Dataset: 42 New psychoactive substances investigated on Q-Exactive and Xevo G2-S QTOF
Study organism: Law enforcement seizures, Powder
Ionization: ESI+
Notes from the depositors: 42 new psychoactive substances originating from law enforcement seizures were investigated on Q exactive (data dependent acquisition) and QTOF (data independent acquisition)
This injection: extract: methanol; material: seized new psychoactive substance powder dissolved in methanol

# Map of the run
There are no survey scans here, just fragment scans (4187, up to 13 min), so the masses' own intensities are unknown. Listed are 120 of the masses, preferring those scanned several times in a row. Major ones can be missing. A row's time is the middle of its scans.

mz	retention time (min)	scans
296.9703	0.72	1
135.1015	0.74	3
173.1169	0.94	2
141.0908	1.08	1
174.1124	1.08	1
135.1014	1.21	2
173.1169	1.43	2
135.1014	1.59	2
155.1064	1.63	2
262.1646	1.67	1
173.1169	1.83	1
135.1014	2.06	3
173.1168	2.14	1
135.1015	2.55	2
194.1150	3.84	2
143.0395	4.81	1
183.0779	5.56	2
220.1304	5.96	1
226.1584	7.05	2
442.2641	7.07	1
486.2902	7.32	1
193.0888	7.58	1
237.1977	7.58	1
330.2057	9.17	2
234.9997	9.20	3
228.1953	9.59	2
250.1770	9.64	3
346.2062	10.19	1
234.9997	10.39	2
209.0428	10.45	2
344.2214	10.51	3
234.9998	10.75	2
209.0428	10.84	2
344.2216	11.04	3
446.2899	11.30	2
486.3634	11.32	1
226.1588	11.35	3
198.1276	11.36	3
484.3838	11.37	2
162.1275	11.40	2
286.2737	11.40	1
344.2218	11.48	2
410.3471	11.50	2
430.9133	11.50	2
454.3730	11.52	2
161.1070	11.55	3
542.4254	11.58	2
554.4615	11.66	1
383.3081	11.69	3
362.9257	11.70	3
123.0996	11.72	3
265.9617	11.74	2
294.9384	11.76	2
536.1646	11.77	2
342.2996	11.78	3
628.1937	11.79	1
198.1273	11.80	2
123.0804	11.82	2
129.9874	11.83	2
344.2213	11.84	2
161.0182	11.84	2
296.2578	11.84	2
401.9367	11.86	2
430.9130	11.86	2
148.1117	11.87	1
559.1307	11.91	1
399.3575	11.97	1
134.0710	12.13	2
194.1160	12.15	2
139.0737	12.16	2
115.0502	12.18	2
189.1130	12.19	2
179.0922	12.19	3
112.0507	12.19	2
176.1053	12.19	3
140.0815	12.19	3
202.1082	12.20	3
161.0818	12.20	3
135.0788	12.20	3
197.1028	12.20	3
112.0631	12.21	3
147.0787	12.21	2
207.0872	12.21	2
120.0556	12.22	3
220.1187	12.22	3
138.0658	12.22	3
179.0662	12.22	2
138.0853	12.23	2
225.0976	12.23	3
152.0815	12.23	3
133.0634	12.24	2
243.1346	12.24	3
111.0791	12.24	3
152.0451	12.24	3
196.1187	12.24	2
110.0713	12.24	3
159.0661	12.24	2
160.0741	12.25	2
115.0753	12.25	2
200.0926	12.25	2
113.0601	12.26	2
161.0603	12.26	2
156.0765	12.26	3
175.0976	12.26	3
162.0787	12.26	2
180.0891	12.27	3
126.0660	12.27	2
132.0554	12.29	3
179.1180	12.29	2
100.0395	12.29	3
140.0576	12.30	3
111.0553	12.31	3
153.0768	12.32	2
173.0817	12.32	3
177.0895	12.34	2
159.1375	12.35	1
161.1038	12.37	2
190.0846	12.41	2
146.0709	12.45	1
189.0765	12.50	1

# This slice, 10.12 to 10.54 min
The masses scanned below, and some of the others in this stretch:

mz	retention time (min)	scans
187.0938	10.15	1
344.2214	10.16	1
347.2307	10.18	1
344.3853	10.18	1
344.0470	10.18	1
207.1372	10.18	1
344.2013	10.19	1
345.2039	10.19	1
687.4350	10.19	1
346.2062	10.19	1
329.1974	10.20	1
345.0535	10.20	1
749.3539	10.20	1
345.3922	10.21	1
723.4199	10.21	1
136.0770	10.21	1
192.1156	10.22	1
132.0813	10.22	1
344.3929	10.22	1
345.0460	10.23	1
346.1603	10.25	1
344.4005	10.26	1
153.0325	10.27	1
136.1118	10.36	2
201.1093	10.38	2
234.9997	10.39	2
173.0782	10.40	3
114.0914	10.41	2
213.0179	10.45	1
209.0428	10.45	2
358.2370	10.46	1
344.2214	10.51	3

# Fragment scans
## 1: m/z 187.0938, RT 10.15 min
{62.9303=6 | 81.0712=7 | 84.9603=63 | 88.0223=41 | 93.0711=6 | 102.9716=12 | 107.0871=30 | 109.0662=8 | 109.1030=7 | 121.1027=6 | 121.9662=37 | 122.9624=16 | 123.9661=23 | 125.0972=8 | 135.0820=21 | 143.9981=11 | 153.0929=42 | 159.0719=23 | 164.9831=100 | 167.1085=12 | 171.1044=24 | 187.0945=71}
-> No formula scored well. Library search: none.

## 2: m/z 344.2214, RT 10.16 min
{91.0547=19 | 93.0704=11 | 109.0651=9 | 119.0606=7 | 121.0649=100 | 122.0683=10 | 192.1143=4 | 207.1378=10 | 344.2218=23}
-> Ion formula C21H30NO3+; adduct and structure open. Confidence 0.99.
Fragment ions: 91.0547: C7H7+ | 93.0704: C7H9+ | 109.0651: C7H9O+ | 121.0649: C8H9O+ | 207.1378: C13H19O2+ | 344.2218: C21H30NO3+ (precursor)

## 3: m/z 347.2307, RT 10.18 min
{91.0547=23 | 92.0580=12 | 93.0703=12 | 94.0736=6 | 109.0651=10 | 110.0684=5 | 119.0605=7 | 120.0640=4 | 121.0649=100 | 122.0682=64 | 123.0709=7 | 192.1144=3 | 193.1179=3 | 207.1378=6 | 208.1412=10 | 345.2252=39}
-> Small ions: 119.0605 C7H7N2+, 93.0703 C7H9+, 91.0547 C7H7+. Often a marker: 91.0547 (benzyl or tropylium); isomers are possible. No formula scored well. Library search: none.

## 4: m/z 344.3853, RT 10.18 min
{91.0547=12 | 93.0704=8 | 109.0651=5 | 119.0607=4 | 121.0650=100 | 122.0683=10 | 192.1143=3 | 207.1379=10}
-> Small ions: 109.0651 C7H9O+, 93.0704 C7H9+, 91.0547 C7H7+. No formula scored well. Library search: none.

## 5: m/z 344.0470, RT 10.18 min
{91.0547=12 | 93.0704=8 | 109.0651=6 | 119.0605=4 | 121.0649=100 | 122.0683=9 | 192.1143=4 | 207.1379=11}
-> Small ions: 93.0704 C7H9+, 91.0547 C7H7+. No formula scored well. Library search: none.

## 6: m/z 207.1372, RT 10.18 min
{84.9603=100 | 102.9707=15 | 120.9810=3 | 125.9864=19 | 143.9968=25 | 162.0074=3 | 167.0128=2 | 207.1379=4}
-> Ion formula probably C13H19O2+. The call may need more than this one scan. Much of the strong signal is not assigned to this ion.

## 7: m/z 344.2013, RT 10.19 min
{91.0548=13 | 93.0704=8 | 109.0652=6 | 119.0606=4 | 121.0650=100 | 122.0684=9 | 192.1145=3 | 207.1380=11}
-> Small ions: 109.0652 C7H9O+, 93.0704 C7H9+, 91.0548 C7H7+. No formula scored well. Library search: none.

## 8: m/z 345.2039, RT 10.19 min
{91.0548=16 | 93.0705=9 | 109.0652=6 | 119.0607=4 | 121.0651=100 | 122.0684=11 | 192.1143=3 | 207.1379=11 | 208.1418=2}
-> Small ions: 109.0652 C7H9O+, 93.0705 C7H9+, 91.0548 C7H7+. Often a marker: 91.0548 (benzyl or tropylium); isomers are possible. No formula scored well. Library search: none.

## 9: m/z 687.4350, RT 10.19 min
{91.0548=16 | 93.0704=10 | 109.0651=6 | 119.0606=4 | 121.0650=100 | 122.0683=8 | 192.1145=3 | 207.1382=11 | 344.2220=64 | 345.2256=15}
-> C42H59N2O6+; most likely C21H29NO3 as [2M+H]+. No structure assigned. Another ion of the same compound would help confirm this. Confidence 0.79.
Fragment ions: 91.0548: C7H7+ | 93.0704: C7H9+ | 109.0651: C7H9O+ | 119.0606: C7H7N2+ | 121.0650: C8H9O+ | 207.1382: C13H19O2+ | 344.2220: C21H30NO3+

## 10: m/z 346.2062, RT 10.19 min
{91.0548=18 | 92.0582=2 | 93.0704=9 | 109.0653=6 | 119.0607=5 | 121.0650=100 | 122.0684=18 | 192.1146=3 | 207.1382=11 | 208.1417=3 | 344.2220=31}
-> Small ions: 109.0653 C7H9O+, 93.0704 C7H9+, 91.0548 C7H7+. Often a marker: 91.0548 (benzyl or tropylium); isomers are possible. No formula scored well. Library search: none.

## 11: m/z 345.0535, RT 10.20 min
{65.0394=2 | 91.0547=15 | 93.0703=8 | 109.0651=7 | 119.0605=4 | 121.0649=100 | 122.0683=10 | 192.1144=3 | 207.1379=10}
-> Ranked ion formulas (unconfirmed): C16H13N2O5S+, score 0.77; C10H14N2NaO10+, score 0.22. If right, neutral C16H12N2O5S, [M+H]+. Assuming C16H13N2O5S+: peaks explained: 121.0649 C8H9O+, 91.0547 C7H7+. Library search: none.

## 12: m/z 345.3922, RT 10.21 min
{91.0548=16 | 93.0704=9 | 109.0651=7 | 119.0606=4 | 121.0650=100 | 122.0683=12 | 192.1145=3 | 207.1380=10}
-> Small ions: 93.0704 C7H9+, 91.0548 C7H7+. Often a marker: 91.0548 (benzyl or tropylium); isomers are possible. No formula scored well. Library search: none.

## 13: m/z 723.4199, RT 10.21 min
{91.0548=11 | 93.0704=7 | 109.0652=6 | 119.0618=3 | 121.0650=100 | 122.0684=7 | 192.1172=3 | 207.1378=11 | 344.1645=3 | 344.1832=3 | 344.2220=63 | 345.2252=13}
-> Small ions: 109.0652 C7H9O+, 93.0704 C7H9+, 91.0548 C7H7+. No formula scored well. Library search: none.

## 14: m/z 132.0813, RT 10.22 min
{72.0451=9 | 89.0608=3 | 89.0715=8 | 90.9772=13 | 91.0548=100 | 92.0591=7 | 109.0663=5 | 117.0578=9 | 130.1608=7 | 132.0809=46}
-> Ion formula C9H10N+; adduct and structure open. Confidence 0.95. Class: Benzene and substituted derivatives.
Fragment ions: 91.0548: C7H7+ | 132.0809: C9H10N+ (precursor)

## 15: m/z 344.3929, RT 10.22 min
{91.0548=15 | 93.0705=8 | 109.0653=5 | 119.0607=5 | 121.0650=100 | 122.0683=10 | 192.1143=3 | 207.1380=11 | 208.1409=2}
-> Small ions: 109.0653 C7H9O+, 93.0705 C7H9+, 91.0548 C7H7+. No formula scored well. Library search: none.

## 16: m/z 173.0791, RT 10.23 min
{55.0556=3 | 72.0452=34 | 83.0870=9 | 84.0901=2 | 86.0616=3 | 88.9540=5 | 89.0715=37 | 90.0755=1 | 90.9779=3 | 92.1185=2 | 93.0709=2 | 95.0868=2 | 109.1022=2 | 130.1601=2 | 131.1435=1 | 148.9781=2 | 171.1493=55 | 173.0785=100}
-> No formula scored well. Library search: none.

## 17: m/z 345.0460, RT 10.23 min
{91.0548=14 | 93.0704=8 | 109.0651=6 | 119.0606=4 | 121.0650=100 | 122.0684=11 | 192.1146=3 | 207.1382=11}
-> Ranked ion formulas (unconfirmed): C10H15N2NaO8P+, score 0.72; C12H14N2O8P+, score 0.08. If right, neutral C10H15N2O8P, [M+Na]+. Assuming C10H15N2NaO8P+: peaks explained: 121.0650 C8H9O+, 109.0651 C7H9O+, 93.0704 C7H9+, 91.0548 C7H7+. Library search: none.

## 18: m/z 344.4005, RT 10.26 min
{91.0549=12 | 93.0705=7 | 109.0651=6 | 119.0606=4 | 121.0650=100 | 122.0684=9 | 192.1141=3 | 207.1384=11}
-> Small ions: 93.0705 C7H9+, 91.0549 C7H7+. No formula scored well. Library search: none.

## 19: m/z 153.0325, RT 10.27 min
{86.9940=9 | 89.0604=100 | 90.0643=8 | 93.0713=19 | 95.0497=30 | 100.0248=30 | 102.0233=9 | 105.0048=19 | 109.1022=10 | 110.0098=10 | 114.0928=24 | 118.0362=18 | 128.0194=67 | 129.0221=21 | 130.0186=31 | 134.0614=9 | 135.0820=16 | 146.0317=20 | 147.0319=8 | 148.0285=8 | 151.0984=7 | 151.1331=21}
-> Small ions: 89.0604 C4H9O2+. Often a marker: 89.0604 (polyethylene glycol unit); isomers are possible. No formula scored well. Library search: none.

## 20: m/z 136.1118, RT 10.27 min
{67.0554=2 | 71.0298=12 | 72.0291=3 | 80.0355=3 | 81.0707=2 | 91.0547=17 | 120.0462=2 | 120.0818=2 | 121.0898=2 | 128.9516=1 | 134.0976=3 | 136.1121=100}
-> Ion formula C9H14N+; adduct and structure open. Confidence 0.99.
Fragment ions: 81.0707: C6H9+ | 91.0547: C7H7+ | 120.0818: C8H10N+ | 121.0898: C8H11N+• | 136.1121: C9H14N+ (precursor)

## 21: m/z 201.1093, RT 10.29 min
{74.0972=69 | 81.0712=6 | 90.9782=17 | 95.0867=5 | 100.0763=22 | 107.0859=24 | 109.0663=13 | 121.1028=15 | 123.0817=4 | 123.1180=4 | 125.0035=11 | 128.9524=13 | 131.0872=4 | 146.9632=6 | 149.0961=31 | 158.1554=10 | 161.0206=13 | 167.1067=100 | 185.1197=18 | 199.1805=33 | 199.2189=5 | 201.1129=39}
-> No formula scored well. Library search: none.

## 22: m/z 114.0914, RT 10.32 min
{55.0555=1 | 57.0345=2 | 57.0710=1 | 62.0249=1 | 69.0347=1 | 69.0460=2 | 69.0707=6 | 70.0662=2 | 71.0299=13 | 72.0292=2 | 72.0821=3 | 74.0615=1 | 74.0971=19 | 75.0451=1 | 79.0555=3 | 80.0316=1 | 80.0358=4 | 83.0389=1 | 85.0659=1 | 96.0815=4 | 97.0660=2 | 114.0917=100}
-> Ion formula probably C6H12NO+. The call may need more than this one scan. Confidence 0.84.
Possible structures for C6H11NO [M+H]+ (probability): 0.28 Caprolactam, OC1=NCCCCC1 | 0.72 other
Fragment ions: 57.0345: C3H5O+ | 57.0710: C4H9+ | 69.0707: C5H9+ | 70.0662: C4H8N+ | 96.0815: C6H10N+ | 97.0660: C6H9O+ | 114.0917: C6H12NO+ (precursor)

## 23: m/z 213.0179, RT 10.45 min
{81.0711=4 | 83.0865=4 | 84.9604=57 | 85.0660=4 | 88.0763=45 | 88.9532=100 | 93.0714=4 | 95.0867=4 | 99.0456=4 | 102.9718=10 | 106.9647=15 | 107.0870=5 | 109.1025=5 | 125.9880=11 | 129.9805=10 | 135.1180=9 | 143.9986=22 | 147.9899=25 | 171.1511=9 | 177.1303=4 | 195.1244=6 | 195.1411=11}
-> No formula scored well. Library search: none.

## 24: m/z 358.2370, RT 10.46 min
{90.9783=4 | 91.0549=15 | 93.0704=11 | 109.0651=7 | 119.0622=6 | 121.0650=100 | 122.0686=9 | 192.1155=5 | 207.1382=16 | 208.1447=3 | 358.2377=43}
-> Ion formula C22H32NO3+; adduct and structure open. Confidence 0.92.
Fragment ions: 91.0549: C7H7+ | 93.0704: C7H9+ | 109.0651: C7H9O+ | 121.0650: C8H9O+ | 207.1382: C13H19O2+ | 358.2377: C22H32NO3+ (precursor)

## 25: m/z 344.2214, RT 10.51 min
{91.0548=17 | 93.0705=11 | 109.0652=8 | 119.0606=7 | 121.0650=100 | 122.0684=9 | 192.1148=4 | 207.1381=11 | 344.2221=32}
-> Ion formula C21H30NO3+; adduct and structure open. Confidence 0.99.
Fragment ions: 91.0548: C7H7+ | 93.0705: C7H9+ | 109.0652: C7H9O+ | 121.0650: C8H9O+ | 207.1381: C13H19O2+ | 344.2221: C21H30NO3+ (precursor)

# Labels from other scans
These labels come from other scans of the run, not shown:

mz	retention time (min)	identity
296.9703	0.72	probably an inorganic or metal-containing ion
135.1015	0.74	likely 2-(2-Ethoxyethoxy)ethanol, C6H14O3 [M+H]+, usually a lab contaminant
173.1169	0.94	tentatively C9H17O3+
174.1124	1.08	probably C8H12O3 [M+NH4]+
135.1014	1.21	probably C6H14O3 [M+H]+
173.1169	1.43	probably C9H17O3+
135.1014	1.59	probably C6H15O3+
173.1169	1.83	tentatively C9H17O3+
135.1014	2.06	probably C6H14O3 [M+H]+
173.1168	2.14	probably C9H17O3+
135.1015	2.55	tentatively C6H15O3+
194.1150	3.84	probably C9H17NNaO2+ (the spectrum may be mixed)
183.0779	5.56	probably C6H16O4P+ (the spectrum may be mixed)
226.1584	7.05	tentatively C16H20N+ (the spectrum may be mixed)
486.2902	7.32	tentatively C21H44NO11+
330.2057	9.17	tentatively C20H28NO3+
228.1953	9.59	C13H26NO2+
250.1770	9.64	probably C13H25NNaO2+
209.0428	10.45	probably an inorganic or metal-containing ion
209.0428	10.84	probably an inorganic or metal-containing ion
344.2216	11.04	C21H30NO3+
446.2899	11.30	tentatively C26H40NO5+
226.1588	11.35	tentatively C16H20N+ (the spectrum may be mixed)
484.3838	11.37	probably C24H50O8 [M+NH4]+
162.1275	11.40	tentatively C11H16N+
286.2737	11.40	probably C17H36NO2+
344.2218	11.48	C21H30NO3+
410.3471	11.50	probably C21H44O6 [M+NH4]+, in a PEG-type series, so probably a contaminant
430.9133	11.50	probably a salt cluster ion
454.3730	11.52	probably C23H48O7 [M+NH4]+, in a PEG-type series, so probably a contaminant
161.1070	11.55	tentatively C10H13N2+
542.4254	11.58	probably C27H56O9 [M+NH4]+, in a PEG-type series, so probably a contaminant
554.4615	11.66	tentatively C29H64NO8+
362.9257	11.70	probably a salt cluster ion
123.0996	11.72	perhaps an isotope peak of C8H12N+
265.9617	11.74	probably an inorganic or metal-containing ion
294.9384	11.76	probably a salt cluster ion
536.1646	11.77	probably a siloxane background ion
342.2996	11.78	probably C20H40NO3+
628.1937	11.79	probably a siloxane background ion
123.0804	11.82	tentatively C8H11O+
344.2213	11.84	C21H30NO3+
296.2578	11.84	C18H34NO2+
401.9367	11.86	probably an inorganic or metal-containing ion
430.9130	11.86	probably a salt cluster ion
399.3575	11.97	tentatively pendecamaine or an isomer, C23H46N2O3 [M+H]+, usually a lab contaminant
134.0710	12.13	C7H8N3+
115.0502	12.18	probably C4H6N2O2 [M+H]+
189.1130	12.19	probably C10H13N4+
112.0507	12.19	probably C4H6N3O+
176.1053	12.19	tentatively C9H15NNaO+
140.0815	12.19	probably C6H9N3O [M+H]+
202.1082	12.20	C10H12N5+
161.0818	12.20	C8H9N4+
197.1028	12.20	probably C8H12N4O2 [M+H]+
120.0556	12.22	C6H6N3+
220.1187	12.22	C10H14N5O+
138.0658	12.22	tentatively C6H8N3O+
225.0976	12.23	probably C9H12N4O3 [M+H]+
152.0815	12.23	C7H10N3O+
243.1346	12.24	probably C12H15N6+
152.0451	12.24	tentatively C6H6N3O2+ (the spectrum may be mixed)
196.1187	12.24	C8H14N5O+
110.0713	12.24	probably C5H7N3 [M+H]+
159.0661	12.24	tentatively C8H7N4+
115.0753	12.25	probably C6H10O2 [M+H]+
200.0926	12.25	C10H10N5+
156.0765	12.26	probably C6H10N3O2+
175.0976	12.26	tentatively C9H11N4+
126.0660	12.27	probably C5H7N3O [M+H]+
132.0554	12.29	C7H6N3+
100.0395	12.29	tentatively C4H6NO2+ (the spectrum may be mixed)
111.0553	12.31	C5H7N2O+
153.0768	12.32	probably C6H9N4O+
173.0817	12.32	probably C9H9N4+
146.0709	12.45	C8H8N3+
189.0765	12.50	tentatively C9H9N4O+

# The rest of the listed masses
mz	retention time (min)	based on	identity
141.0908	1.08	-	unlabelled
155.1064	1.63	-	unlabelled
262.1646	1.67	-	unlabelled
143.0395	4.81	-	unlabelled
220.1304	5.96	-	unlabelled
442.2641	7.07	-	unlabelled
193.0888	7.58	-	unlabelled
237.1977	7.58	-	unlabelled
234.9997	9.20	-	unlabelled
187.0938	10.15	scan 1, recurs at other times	unlabelled (perhaps background, or a peak's tail)
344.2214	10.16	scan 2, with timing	probably [M+H]+ of the molecule that gives 687.4350 (C21H29NO3)
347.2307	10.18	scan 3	unlabelled
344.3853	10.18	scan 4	unlabelled
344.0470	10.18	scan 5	unlabelled
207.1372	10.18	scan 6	tentatively C13H19O2+ (the spectrum may be mixed)
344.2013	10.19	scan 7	unlabelled
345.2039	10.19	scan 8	unlabelled
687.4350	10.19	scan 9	probably C21H29NO3 [2M+H]+
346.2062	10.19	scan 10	unlabelled
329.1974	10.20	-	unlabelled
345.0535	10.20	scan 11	unlabelled
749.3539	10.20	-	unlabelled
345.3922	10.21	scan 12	unlabelled
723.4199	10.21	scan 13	unlabelled
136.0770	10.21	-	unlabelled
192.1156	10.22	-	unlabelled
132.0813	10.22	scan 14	C9H10N+
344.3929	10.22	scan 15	unlabelled
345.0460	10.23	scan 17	unlabelled
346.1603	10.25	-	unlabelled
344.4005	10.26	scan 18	unlabelled
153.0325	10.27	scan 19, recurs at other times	unlabelled (perhaps background, or a peak's tail)
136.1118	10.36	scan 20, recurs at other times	C9H14N+ (perhaps background, or a peak's tail)
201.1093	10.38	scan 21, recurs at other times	unlabelled (perhaps background, or a peak's tail)
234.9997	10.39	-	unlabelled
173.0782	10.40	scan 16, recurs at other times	unlabelled (perhaps background, or a peak's tail)
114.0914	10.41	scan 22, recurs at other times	tentatively C6H12NO+ (perhaps background, or a peak's tail)
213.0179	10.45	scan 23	unlabelled
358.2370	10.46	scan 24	C22H32NO3+
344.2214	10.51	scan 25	C21H30NO3+
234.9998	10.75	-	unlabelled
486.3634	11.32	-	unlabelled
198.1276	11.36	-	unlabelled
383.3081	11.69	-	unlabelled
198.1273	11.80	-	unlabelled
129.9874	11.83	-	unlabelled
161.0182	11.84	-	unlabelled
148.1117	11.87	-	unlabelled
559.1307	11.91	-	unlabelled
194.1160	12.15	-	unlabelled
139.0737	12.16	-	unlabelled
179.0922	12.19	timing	probably [M+H-H2O]+ of the molecule that gives 197.1028 (C8H12N4O2)
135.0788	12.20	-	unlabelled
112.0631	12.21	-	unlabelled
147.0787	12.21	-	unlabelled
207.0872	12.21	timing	probably [M+H-H2O]+ of the molecule that gives 225.0976 (C9H12N4O3)
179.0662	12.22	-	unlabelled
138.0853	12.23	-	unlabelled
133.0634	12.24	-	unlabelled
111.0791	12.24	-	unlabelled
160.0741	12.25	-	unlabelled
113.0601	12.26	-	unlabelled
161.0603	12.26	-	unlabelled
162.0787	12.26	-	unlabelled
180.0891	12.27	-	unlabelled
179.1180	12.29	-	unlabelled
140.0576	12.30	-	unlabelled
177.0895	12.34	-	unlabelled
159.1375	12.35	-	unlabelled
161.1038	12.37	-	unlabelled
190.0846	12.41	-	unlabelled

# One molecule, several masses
- At 10.19 min, 2 masses probably come from one molecule, C21H29NO3: 687.4350 [2M+H]+ and 344.2214 [M+H]+.
- At 12.20 min, 2 masses probably come from one molecule, C8H12N4O2: 197.1028 [M+H]+ and 179.0922 [M+H-H2O]+.
- At 12.23 min, 2 masses probably come from one molecule, C9H12N4O3: 225.0976 [M+H]+ and 207.0872 [M+H-H2O]+.